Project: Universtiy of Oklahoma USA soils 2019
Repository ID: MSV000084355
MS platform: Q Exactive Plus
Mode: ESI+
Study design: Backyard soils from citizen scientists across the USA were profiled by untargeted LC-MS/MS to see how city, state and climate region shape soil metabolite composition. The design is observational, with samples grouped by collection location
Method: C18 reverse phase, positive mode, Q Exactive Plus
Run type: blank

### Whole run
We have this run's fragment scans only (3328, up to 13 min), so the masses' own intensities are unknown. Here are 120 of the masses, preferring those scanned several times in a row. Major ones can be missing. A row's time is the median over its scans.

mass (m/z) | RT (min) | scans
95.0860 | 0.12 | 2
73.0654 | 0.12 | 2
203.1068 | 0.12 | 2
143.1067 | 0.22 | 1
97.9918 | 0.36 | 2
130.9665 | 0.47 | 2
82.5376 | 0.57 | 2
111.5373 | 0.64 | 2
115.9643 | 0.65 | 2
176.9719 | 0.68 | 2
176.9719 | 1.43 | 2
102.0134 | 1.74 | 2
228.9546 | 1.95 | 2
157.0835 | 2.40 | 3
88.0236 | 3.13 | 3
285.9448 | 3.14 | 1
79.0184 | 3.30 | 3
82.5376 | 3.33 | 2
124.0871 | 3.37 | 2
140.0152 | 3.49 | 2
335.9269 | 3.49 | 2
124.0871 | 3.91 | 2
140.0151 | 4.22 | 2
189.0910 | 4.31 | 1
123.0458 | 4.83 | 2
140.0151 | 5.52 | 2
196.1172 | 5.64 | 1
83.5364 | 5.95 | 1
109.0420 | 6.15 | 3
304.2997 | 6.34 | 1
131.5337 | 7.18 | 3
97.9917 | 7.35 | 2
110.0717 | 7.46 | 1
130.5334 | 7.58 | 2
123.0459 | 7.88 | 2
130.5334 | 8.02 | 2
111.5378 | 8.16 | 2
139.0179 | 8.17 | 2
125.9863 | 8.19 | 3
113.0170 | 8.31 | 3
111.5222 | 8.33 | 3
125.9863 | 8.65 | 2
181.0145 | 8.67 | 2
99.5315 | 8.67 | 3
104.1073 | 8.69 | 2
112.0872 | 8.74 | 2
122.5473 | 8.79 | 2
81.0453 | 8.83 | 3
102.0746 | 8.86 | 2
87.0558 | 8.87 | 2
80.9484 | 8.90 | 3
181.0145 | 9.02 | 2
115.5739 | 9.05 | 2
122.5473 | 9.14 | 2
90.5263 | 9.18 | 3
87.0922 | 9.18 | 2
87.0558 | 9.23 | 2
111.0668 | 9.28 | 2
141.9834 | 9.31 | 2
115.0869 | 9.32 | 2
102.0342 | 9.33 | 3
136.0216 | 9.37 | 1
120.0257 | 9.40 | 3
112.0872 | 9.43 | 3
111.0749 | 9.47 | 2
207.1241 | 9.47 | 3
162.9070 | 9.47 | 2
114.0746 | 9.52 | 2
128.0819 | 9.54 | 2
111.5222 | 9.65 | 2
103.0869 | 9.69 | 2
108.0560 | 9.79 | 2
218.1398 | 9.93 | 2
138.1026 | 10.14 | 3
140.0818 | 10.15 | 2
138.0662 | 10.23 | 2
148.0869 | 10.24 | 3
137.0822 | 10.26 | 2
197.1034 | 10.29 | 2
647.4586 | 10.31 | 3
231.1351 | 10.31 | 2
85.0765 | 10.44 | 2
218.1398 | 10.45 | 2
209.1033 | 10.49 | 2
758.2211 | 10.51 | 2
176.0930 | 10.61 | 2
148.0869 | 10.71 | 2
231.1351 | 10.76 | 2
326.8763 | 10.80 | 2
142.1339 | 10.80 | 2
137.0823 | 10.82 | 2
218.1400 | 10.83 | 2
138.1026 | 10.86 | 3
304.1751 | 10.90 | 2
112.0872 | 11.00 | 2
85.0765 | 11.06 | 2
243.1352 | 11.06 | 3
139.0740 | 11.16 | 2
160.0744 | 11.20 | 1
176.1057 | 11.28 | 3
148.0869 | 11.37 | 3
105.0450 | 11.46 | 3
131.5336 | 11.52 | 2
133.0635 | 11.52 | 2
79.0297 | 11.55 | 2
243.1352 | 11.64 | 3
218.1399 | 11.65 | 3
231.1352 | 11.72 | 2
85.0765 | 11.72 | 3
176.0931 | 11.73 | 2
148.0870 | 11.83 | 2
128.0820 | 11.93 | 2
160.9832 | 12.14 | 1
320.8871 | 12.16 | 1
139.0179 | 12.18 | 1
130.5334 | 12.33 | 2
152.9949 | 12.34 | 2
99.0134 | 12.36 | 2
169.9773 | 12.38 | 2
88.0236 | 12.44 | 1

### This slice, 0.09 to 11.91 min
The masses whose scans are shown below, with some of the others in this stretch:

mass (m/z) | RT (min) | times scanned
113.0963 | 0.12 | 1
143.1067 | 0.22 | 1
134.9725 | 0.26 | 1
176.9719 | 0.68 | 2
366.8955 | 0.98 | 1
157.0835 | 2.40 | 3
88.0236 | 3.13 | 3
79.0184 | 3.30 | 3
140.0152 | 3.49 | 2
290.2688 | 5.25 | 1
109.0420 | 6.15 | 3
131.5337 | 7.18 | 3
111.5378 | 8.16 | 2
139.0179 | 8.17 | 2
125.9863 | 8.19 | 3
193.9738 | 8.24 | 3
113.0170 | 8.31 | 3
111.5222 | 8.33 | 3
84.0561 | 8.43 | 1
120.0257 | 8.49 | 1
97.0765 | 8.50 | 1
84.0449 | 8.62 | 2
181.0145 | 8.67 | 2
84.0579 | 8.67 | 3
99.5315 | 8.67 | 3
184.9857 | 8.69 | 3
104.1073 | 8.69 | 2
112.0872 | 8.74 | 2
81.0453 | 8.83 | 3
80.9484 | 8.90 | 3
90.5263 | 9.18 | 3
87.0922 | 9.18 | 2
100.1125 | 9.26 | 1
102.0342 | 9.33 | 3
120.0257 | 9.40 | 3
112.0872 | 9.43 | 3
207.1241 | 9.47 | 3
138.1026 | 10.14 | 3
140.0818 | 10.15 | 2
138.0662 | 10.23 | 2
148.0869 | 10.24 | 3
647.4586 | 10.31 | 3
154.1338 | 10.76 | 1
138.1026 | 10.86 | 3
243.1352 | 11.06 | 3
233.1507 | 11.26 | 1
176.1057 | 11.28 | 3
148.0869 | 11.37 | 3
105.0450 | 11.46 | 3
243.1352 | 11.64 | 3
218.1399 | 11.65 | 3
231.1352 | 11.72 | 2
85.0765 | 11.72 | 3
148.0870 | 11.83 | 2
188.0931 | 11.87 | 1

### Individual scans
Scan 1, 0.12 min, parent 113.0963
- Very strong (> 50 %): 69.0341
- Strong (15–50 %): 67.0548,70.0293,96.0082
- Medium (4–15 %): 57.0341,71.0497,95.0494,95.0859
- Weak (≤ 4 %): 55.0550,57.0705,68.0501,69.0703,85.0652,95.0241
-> C7H13O+; most likely C7H12O as [M+H]+. No structure assigned.
Peaks: 57.0341: C3H5O+; 67.0548: C5H7+; 69.0341: C4H5O+; 71.0497: C4H7O+; 95.0859: C7H11+
Chance of each structure for C7H12O [M+H]+: 4-Heptenal, CCC=CCCC=O: 0.26; 1,6-Heptadien-4-ol, C=CCC(O)CC=C: 0.04; something else: 0.70

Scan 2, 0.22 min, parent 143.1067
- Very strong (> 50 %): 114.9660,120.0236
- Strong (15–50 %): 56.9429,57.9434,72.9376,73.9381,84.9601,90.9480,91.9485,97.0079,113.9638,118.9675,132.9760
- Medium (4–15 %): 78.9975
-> Best ion formula, uncertain: C8H15O2+. This ion alone may not settle the call. Much of the strong signal is not assigned to this ion.

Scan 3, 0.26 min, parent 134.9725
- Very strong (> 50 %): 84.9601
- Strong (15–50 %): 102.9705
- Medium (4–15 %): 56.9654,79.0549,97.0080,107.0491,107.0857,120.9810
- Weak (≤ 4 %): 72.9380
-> Probably not a sample metabolite as such: calcium adduct ion, CaC3H4O2Na+.

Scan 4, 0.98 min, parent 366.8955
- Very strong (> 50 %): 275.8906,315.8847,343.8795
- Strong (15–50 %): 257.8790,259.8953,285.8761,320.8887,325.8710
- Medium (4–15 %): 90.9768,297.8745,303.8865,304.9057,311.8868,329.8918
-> Reads as inorganic or metal-containing ion.

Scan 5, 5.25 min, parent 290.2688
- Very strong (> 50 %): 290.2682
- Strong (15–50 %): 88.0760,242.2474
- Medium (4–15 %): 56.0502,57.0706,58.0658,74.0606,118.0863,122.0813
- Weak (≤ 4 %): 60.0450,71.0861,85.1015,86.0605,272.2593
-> Ion formula C16H36NO3+; adduct and structure open. Class: Organonitrogen compounds.
Peaks: 56.0502: C3H6N+; 57.0706: C4H9+; 58.0658: C3H8N+; 60.0450: C2H6NO+; 71.0861: C5H11+; 74.0606: C3H8NO+; 88.0760: C4H10NO+; 118.0863: C5H12NO2+; 122.0813: C4H12NO3+; 242.2474: C15H32NO+; 272.2593: C16H34NO2+; 290.2682: precursor

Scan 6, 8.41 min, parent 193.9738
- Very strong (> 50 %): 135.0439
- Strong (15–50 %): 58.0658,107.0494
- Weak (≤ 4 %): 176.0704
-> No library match. No formula scored well.

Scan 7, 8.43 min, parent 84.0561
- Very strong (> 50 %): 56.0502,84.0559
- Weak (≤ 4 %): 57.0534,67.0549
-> Ion formula C3H6N3+; adduct and structure open. Possibly formed in the source.

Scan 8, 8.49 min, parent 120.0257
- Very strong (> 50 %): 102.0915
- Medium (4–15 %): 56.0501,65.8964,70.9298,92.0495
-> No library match. No formula scored well.

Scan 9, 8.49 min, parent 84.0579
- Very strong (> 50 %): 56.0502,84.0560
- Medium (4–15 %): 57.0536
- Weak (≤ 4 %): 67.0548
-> C3H6N3+; most likely C3H5N3 as [M+H]+. No structure assigned.

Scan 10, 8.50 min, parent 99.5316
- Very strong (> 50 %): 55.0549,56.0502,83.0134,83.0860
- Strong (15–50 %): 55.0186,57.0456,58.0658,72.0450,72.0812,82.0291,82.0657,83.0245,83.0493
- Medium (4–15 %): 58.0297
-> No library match. No formula scored well.

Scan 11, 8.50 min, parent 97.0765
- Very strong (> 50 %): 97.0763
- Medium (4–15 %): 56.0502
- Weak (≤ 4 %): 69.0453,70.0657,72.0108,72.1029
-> Best ion formula, uncertain: C5H9N2+.
Peaks: 56.0502: C3H6N+; 69.0453: C3H5N2+; 70.0657: C4H8N+; 97.0763: precursor

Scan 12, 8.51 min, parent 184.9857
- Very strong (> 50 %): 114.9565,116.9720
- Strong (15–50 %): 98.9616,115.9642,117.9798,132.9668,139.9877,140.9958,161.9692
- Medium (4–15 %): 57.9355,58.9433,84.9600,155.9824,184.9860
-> Reads as inorganic or metal-containing ion.

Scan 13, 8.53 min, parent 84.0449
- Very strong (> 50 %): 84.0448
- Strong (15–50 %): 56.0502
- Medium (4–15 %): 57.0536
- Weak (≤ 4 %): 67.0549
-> C4H6NO+; most likely C4H5NO as [M+H]+. No structure assigned.
Peaks: 56.0502: C3H6N+; 84.0448: precursor

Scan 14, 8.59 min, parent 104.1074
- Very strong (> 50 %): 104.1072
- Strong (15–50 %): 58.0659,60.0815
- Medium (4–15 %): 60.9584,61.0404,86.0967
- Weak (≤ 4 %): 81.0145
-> Ion formula C5H14NO+; adduct and structure open.
Peaks: 58.0659: C3H8N+; 60.0815: C3H10N+; 86.0967: C5H12N+; 104.1072: precursor

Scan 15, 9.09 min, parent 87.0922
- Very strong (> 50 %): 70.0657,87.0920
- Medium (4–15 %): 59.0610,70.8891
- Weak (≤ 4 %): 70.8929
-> Ion formula C4H11N2+; adduct and structure open.
Peaks: 59.0610: C2H7N2+; 70.0657: C4H8N+; 87.0920: precursor
Chance of each structure for C4H10N2 [M+H]+: 3-iminobutan-2-amine, CC(=N)C(C)N: 0.07; 2-methylcyclopropane-1,1-diamine, CC1CC1(N)N: 0.03; something else: 0.90

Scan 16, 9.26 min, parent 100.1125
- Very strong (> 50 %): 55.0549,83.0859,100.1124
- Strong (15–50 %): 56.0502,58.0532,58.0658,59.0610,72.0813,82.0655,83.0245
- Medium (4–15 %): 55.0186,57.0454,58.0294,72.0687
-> C6H14N+; most likely C6H13N as [M+H]+. No structure assigned.
Peaks: 55.0549: C4H7+; 56.0502: C3H6N+; 58.0658: C3H8N+; 72.0813: C4H10N+; 83.0859: C6H11+; 100.1124: precursor

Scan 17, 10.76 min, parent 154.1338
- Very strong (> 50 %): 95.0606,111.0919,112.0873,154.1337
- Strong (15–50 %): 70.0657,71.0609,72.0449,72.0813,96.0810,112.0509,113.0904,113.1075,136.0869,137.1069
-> Ion formula C8H16N3+; adduct and structure open.
Peaks: 70.0657: C4H8N+; 71.0609: C3H7N2+; 72.0813: C4H10N+; 95.0606: C5H7N2+; 96.0810: C6H10N+; 111.0919: C6H11N2+; 112.0873: C5H10N3+; 113.1075: C6H13N2+; 137.1069: C8H13N2+; 154.1337: precursor

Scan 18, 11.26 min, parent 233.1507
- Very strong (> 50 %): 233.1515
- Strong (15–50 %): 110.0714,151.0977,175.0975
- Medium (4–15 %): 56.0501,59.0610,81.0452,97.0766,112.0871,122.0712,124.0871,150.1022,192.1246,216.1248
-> Ion formula C11H17N6+; adduct and structure open. This ion alone may not settle the call.
Peaks: 56.0501: C3H6N+; 59.0610: C2H7N2+; 81.0452: C4H5N2+; 97.0766: C5H9N2+; 110.0714: C5H8N3+; 112.0871: C5H10N3+; 122.0712: C6H8N3+; 124.0871: C6H10N3+; 150.1022: C8H12N3+; 151.0977: C7H11N4+; 175.0975: C9H11N4+; 192.1246: C9H14N5+; 216.1248: C11H14N5+; 233.1515: precursor

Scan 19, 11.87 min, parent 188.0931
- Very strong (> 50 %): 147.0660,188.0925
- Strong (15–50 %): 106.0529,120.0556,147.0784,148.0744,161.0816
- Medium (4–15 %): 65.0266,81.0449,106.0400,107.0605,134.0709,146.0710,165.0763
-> Ion formula C9H10N5+; adduct and structure open.
Peaks: 65.0266: C4H3N+•; 81.0449: C4H5N2+; 106.0400: C5H4N3+; 106.0529: C6H6N2+•; 107.0605: C6H7N2+; 120.0556: C6H6N3+; 134.0709: C7H8N3+; 146.0710: C8H8N3+; 147.0660: C7H7N4+; 148.0744: C7H8N4+•; 161.0816: C8H9N4+; 188.0925: precursor

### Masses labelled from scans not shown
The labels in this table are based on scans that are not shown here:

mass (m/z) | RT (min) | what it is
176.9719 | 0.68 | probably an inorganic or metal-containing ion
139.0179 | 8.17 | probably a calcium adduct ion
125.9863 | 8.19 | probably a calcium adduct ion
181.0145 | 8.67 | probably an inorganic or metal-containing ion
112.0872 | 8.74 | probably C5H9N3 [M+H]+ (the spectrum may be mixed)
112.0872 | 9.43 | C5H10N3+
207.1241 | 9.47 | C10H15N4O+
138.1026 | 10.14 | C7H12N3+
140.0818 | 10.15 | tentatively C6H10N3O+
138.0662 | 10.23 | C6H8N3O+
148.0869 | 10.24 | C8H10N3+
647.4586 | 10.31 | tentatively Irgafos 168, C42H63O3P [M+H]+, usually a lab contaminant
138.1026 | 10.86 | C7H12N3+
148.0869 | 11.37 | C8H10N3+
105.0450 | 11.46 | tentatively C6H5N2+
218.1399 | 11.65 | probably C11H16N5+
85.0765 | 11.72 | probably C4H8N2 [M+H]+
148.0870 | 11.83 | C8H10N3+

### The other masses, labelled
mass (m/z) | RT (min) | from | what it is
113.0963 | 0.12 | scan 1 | probably C7H12O [M+H]+
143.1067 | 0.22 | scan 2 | tentatively C8H15O2+ (the spectrum may be mixed)
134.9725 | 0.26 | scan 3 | probably a calcium adduct ion
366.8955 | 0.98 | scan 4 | probably an inorganic or metal-containing ion
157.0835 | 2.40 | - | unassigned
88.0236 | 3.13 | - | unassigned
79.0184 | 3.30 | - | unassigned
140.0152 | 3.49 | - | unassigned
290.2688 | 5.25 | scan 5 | C16H36NO3+
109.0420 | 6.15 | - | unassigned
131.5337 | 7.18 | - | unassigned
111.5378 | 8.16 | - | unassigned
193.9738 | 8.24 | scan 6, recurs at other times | unassigned (perhaps background, or a peak's tail)
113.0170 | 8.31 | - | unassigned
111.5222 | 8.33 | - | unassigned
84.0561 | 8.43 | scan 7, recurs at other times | probably C3H6N3+ (perhaps background, or a peak's tail)
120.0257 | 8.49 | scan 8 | unassigned
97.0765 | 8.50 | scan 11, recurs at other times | tentatively C5H9N2+ (perhaps background, or a peak's tail)
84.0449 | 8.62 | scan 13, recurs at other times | probably C4H5NO [M+H]+ (perhaps background, or a peak's tail)
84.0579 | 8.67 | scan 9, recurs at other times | probably C3H5N3 [M+H]+ (perhaps background, or a peak's tail)
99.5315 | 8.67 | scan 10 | unassigned
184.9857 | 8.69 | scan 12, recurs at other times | probably an inorganic or metal-containing ion (perhaps background, or a peak's tail)
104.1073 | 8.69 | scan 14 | C5H14NO+
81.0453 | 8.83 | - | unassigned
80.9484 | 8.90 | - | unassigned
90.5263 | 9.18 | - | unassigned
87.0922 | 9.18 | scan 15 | C4H11N2+
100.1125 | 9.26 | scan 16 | probably C6H13N [M+H]+
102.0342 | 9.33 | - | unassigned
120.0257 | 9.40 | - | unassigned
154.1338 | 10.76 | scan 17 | C8H16N3+
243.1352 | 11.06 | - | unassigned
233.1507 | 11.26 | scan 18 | probably C11H17N6+
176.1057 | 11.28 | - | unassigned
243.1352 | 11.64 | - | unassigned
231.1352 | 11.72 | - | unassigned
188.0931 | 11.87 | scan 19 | C9H10N5+